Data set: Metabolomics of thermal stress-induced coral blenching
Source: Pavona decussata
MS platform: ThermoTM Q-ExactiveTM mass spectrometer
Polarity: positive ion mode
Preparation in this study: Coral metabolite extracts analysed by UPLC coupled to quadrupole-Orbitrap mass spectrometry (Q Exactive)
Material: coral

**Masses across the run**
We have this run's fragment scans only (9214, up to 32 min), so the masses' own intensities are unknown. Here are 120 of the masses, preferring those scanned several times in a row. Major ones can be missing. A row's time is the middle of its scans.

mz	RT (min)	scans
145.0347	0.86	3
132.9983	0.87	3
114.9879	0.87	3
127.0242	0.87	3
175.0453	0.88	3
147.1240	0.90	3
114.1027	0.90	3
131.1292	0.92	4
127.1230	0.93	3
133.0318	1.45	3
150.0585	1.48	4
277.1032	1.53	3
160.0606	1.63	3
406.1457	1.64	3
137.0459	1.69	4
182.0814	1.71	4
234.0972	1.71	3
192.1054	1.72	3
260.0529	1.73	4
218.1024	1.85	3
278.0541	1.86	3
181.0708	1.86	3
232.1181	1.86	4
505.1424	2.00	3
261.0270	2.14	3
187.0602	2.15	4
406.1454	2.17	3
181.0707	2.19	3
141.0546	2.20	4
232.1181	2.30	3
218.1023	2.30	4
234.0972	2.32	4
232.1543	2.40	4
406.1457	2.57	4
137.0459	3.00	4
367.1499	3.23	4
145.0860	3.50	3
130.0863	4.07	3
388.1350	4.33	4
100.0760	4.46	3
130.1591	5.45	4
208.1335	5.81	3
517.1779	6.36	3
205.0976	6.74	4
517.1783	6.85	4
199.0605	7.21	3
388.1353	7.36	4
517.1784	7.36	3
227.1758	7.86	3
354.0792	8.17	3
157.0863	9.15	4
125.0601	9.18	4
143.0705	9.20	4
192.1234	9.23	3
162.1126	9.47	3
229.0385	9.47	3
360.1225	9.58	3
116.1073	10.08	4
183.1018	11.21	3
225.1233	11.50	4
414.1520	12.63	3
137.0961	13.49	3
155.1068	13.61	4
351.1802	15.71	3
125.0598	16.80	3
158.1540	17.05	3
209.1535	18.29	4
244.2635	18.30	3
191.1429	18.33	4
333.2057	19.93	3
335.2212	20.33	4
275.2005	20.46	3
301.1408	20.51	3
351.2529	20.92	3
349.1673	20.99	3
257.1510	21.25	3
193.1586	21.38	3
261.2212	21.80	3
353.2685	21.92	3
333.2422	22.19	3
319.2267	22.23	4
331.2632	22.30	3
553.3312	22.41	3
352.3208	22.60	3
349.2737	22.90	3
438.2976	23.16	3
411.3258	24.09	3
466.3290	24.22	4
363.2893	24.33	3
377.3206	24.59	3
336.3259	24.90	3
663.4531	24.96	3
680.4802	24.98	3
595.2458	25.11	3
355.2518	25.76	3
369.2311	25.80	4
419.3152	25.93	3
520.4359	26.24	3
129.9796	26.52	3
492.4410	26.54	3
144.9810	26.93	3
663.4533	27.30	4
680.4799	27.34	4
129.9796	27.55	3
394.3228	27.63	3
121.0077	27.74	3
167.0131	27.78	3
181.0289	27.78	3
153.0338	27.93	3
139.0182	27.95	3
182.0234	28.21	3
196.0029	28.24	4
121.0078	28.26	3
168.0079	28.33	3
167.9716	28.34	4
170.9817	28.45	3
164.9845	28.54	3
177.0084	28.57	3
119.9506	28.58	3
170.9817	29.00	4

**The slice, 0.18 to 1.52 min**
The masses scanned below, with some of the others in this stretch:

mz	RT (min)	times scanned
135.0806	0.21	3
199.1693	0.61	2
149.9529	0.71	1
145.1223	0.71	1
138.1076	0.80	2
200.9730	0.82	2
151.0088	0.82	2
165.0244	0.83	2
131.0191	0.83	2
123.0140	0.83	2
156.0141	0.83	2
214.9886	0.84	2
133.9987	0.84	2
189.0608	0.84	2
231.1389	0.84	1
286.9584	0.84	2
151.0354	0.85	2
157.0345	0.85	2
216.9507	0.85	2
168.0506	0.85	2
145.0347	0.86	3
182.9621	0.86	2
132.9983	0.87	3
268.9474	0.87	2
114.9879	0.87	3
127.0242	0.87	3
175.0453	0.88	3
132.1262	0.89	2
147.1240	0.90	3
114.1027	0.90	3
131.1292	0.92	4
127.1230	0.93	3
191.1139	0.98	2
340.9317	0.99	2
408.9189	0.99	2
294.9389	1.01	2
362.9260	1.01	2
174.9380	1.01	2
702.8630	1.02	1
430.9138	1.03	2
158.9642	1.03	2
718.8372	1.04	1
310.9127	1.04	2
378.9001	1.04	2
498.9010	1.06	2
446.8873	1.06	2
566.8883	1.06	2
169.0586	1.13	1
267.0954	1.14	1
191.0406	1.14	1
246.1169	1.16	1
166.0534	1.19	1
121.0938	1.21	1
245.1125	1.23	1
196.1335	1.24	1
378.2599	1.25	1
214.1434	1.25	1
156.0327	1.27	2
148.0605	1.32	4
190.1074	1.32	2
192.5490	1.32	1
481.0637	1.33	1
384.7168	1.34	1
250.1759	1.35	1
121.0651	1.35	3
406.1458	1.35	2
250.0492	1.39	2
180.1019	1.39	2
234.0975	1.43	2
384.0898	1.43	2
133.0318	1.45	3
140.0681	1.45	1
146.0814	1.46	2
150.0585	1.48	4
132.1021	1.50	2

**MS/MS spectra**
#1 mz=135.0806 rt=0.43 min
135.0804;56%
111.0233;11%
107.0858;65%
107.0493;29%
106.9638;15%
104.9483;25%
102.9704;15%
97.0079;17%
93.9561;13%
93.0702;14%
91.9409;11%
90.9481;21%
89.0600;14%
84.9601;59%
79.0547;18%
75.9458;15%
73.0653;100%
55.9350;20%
Ion formula C9H11O+; adduct and structure open.

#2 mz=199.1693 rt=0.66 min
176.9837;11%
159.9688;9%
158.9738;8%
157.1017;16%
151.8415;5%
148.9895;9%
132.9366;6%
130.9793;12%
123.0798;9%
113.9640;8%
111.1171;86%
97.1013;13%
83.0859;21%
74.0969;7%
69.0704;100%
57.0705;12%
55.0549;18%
Likely formula C12H22O2 ([M+H]+, ion C12H23O2+).
Peaks: 111.1171 C8H15+ loss of C4H8O2 | 97.1013 C7H13+ | 83.0859 C6H11+ | 69.0704 C5H9+ | 57.0705 C4H9+ | 55.0549 C4H7+

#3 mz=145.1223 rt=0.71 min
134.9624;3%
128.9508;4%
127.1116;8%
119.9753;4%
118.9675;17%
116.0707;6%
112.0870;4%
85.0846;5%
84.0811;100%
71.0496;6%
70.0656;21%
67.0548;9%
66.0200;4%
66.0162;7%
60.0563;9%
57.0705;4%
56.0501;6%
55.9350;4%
By mass alone: 84.0811 C5H10N+, 71.0496 C4H7O+, 70.0656 C4H8N+. Commonly read as 84.0811 (lysine or pipecolate immonium), 70.0656 (proline immonium), though other structures fit.

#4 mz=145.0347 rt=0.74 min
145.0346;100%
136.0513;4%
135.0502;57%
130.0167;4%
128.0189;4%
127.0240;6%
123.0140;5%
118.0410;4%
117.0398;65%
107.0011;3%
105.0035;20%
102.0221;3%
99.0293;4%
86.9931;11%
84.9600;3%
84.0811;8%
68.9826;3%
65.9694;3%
Probably not a sample metabolite as such: magnesium adduct ion, MgC4H9O4+.

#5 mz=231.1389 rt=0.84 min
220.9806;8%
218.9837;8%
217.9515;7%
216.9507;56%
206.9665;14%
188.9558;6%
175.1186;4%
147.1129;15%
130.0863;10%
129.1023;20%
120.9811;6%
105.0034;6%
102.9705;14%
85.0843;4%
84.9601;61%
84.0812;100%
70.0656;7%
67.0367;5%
By mass alone: 84.0812 C5H10N+, 70.0656 C4H8N+. Commonly read as 84.0812 (lysine or pipecolate immonium), though other structures fit.

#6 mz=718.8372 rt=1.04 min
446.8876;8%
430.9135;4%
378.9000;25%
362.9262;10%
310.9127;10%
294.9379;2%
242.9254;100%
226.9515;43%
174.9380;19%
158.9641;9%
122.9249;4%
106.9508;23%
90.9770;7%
Probably not a sample metabolite as such: salt cluster ion, C10H10O20Na10K+.

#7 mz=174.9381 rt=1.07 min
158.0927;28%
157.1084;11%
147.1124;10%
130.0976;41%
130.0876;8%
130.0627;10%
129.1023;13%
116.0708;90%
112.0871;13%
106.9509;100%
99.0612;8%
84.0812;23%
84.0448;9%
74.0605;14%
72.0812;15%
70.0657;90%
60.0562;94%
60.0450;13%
Unassigned.

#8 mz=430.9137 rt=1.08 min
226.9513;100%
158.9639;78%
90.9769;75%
Likely salt cluster ion.

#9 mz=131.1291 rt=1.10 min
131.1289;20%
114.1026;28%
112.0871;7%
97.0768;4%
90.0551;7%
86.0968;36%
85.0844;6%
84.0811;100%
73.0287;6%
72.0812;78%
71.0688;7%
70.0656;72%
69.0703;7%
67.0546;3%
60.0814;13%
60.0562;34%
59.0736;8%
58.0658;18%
Ion formula probably C5H15N4+. This spectrum alone may not be enough to confirm it.
Peaks: 131.1289 C5H15N4+ (precursor) | 114.1026 C5H12N3+ loss of NH3 | 72.0812 C4H10N+ loss of CH5N3 | 70.0656 C4H8N+ loss of CH7N3 | 60.0814 C3H10N+ loss of C2H5N3 | 58.0658 C3H8N+ loss of C2H7N3

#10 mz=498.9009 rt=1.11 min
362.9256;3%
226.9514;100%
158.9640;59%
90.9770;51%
Likely salt cluster ion.

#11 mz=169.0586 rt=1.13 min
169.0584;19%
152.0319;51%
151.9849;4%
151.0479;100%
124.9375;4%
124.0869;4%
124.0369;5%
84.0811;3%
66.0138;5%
Best structure, with high confidence: Glutamine, NC(=O)CCC(N)C(=O)O (C5H10N2O3, [M+Na]+). Class: Carboxylic acids and derivatives.
Peaks: 169.0584 C5H10N2NaO3+ (precursor) | 152.0319 C5H7NNaO3+ loss of NH3 | 151.0479 C5H8N2NaO2+ loss of H2O | 124.0369 C4H7NNaO2+ loss of CH3NO
Possible structures for C5H10N2O3 [M+Na]+ (probability): Glutamine, NC(=O)CCC(N)C(=O)O 92% | not listed 8%

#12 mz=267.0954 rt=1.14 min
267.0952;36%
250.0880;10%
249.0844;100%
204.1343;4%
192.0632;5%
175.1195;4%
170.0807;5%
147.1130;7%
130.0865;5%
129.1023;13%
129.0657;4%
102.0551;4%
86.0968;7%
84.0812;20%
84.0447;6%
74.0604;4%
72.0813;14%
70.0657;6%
Ion formula probably C10H16N2NaO5+.
Peaks: 267.0952 C10H16N2NaO5+ (precursor) | 249.0844 C10H14N2NaO4+ loss of H2O | 192.0632 C8H11NNaO3+ loss of C2H5NO2 | 170.0807 C8H12NO3+ loss of C2H4NNaO2 | 147.1130 C6H15N2O2+ | 130.0865 C6H12NO2+ | 129.1023 C6H13N2O+ | 129.0657 C5H9N2O2+ | 102.0551 C4H8NO2+ | 86.0968 C5H12N+ | 84.0812 C5H10N+ | 84.0447 C4H6NO+ | 74.0604 C3H8NO+ | 72.0813 C4H10N+ | 70.0657 C4H8N+

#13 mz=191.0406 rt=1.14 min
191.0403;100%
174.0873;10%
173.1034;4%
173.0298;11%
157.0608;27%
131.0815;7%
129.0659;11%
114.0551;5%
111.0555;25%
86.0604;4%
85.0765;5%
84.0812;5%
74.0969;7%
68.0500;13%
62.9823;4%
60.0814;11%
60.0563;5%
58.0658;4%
Comes out with scan 11, and together they fit one molecule, C5H10N2O3, as [M+Na]+ there and [M+2Na-H]+ here. Going by this scan only: Neutral losses: H2O to 173.0298.

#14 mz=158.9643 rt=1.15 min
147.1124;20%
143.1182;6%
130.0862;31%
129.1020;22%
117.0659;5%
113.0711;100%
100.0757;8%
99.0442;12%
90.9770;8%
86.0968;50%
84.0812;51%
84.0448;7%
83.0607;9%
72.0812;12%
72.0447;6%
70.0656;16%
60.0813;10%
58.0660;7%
Unknown.

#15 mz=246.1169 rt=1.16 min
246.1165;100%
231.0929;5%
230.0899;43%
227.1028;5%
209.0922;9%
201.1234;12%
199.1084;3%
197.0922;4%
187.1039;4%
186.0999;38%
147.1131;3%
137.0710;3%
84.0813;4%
By mass alone: 84.0813 C5H10N+.

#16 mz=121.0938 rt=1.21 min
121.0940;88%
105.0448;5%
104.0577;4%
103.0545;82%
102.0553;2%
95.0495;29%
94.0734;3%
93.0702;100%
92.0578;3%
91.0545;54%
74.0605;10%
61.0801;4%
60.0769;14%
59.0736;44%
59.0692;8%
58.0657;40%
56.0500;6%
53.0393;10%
Unassigned.

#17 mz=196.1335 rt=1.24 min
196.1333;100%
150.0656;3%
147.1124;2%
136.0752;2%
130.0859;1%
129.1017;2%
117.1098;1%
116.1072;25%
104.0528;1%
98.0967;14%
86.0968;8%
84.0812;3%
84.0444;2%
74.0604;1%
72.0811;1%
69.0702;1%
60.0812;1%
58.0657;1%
Ion formula probably C11H18NO2+.
Peaks: 196.1333 C11H18NO2+ (precursor) | 136.0752 C8H10NO+ loss of C3H8O | 130.0859 C6H12NO2+ loss of C5H6 | 116.1072 C6H14NO+ loss of C5H4O | 98.0967 C6H12N+ loss of C5H6O2 | 86.0968 C5H12N+ | 84.0812 C5H10N+ | 84.0444 C4H6NO+ | 69.0702 C5H9+

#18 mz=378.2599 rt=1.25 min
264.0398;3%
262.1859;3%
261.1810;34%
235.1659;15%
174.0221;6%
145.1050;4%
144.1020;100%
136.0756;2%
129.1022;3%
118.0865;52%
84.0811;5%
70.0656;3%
By mass alone: 144.1020 C7H14NO2+, 118.0865 C5H12NO2+. Ranked ion formulas (unconfirmed): C17H36N3O6+ 0.36.

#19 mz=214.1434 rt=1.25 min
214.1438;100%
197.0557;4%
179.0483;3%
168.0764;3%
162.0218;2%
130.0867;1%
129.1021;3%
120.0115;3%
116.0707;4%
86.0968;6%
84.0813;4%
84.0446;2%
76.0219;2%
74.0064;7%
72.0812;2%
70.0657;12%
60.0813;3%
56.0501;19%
Ion formula probably C11H20NO3+.
Peaks: 214.1438 C11H20NO3+ (precursor) | 130.0867 C6H12NO2+ loss of C5H8O | 116.0707 C5H10NO2+ loss of C6H10O | 86.0968 C5H12N+ | 84.0813 C5H10N+ | 84.0446 C4H6NO+ | 72.0812 C4H10N+ | 70.0657 C4H8N+ | 60.0813 C3H10N+ | 56.0501 C3H6N+

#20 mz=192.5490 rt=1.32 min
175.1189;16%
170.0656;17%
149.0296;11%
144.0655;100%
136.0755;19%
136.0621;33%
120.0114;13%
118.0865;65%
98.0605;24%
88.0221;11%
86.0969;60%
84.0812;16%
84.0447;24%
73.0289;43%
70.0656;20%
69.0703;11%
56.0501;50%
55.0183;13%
No confident match or formula.

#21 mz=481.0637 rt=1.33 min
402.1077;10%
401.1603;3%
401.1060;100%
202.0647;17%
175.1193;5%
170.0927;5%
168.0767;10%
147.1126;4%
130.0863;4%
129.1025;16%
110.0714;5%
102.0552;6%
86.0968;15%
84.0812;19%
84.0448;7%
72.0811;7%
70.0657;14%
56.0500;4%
By mass alone: 168.0767 C7H10N3O2+, 129.1025 C6H13N2O+, 102.0552 C4H8NO2+, 86.0968 C5H12N+, 84.0812 C5H10N+, 84.0448 C4H6NO+, 72.0811 C4H10N+, 70.0657 C4H8N+. Commonly read as 86.0968 (leucine or isoleucine immonium), 84.0812 (lysine or pipecolate immonium), though other structures fit.

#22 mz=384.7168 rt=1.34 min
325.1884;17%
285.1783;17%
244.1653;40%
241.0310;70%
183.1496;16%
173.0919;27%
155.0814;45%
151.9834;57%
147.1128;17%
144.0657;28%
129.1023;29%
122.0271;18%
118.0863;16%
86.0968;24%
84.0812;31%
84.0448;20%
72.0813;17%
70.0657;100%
By mass alone: 173.0919 C7H13N2O3+, 147.1128 C6H15N2O2+, 144.0657 C6H10NO3+, 129.1023 C6H13N2O+, 118.0863 C5H12NO2+, 86.0968 C5H12N+, 84.0812 C5H10N+, 84.0448 C4H6NO+, 72.0813 C4H10N+, 70.0657 C4H8N+. Commonly read as 86.0968 (leucine or isoleucine immonium), 84.0812 (lysine or pipecolate immonium), 84.0448 (glutamate or glutamine fragment), though other structures fit.

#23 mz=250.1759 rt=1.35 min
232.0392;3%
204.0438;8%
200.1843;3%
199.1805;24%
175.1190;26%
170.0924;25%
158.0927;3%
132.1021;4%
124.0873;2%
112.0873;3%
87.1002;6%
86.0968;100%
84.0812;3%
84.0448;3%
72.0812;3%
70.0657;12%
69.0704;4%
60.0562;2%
By mass alone: 86.0968 C5H12N+, 70.0657 C4H8N+. Commonly read as 86.0968 (leucine or isoleucine immonium), though other structures fit. Ranked ion formulas (unconfirmed): C10H24N3O4+ 0.08.

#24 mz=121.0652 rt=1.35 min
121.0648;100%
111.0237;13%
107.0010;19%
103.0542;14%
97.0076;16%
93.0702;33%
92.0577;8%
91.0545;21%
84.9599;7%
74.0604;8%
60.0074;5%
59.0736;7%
Ion formula C8H9O+; adduct and structure open.

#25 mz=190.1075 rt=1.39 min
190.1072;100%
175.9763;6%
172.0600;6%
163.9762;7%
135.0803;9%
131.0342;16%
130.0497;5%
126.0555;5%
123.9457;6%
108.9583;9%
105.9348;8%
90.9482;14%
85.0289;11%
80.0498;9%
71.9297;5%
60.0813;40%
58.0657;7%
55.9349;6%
Ion formula C8H16NO4+; adduct and structure open.
Peaks: 190.1072 C8H16NO4+ (precursor) | 131.0342 C5H7O4+ loss of C3H9N | 130.0497 C5H8NO3+ loss of C3H8O | 126.0555 C6H8NO2+ | 85.0289 C4H5O2+ | 80.0498 C5H6N+ | 60.0813 C3H10N+ | 58.0657 C3H8N+

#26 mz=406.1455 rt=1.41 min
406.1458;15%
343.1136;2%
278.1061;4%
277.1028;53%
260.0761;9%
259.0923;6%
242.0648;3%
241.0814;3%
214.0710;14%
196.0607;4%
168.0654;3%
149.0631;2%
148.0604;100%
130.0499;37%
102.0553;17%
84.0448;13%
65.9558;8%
Ion formula C15H24N3O10+; adduct and structure open. Class: Carboxylic acids and derivatives.
Peaks: 406.1458 C15H24N3O10+ (precursor) | 277.1028 C10H17N2O7+ | 260.0761 C10H14NO7+ | 259.0923 C10H15N2O6+ | 214.0710 C9H12NO5+ | 196.0607 C9H10NO4+ | 148.0604 C5H10NO4+ | 130.0499 C5H8NO3+ | 102.0553 C4H8NO2+ | 84.0448 C4H6NO+

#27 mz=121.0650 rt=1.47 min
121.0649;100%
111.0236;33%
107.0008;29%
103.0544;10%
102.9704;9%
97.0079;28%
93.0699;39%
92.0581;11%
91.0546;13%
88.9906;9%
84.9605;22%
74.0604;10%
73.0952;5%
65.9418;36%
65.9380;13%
Ion formula C8H9O+; adduct and structure open.

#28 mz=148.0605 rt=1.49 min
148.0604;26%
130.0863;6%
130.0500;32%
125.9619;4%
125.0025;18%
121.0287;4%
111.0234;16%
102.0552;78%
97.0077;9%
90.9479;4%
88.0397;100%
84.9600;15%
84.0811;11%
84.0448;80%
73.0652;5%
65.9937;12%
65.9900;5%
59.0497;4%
Likely formula C5H9NO4 ([M+H]+, ion C5H10NO4+).
Peaks: 148.0604 C5H10NO4+ (precursor) | 130.0500 C5H8NO3+ loss of H2O | 102.0552 C4H8NO2+ loss of CH2O2 | 88.0397 C3H6NO2+ loss of C2H4O2 | 84.0448 C4H6NO+ loss of CH2O2 + H2O | 73.0652 C4H9O+ loss of CHNO3 | 59.0497 C3H7O+ loss of C2H3NO3
Possible structures for C5H9NO4 [M+H]+ (probability): glutamic acid, NC(CCC(=O)O)C(=O)O 46% | N-acetylserine, CC(=O)NC(CO)C(=O)O 8% | not listed 46%

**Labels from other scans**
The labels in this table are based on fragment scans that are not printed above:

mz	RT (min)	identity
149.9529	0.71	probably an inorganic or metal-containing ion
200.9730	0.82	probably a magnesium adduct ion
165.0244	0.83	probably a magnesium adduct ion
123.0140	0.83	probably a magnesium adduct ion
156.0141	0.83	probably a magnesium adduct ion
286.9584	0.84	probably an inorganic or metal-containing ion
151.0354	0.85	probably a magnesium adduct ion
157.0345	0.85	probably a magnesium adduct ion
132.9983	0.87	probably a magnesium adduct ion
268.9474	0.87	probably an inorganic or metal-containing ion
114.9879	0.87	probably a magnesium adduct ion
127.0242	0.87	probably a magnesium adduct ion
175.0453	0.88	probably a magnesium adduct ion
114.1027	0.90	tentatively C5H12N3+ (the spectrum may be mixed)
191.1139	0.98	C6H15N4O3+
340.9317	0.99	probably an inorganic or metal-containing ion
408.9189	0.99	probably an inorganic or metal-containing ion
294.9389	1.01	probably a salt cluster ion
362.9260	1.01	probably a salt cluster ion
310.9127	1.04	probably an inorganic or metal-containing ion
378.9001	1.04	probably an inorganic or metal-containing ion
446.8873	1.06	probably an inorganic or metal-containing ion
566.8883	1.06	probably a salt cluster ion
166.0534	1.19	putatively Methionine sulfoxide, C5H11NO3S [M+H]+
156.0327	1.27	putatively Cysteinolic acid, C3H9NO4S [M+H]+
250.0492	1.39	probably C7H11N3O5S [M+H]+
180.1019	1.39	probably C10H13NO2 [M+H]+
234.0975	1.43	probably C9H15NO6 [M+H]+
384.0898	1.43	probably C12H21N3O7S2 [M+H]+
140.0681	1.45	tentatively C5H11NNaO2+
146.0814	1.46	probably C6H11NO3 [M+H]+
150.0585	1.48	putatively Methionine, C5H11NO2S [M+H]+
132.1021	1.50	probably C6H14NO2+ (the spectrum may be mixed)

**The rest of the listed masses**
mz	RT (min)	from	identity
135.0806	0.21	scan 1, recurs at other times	probably C9H11O+ (perhaps background, or a peak's tail)
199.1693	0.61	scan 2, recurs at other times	probably C12H22O2 [M+H]+ (perhaps background, or a peak's tail)
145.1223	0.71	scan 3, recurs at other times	unassigned (perhaps background, or a peak's tail)
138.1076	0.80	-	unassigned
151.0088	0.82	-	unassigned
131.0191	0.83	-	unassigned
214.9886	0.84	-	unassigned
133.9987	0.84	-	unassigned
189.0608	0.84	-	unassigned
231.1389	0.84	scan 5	unassigned
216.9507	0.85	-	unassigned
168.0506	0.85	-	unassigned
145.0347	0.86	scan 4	probably a magnesium adduct ion
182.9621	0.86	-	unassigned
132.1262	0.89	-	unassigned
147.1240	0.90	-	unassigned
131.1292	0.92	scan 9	tentatively C5H15N4+
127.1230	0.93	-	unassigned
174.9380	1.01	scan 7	unassigned
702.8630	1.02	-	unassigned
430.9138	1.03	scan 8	probably a salt cluster ion
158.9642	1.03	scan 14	unassigned
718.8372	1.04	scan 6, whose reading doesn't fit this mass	unassigned
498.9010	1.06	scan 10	probably a salt cluster ion
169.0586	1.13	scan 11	Glutamine, C5H10N2O3 [M+Na]+
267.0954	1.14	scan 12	tentatively C10H16N2NaO5+
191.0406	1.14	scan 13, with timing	probably [M+2Na-H]+ of the molecule that gives 169.0586 (Glutamine)
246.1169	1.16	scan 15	unassigned
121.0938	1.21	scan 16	unassigned
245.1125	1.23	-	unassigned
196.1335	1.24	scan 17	tentatively C11H18NO2+
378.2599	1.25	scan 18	unassigned
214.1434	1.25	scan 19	tentatively C11H20NO3+
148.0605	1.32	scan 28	probably C5H9NO4 [M+H]+
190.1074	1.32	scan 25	C8H16NO4+
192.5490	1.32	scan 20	unassigned
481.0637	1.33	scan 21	unassigned
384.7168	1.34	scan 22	unassigned
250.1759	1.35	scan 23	unassigned
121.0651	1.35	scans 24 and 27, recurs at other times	probably C8H9O+ (perhaps background, or a peak's tail)
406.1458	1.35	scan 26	C15H24N3O10+
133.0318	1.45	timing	probably [M+H-NH3]+ of the molecule that gives 150.0585 (putatively Methionine)

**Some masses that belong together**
- At 1.13 min, 2 masses probably come from one molecule, Glutamine (C5H10N2O3): 169.0586 [M+Na]+ and 191.0406 [M+2Na-H]+.
- At 1.48 min, 2 masses probably come from one molecule, putatively Methionine (C5H11NO2S): 150.0585 [M+H]+ and 133.0318 [M+H-NH3]+.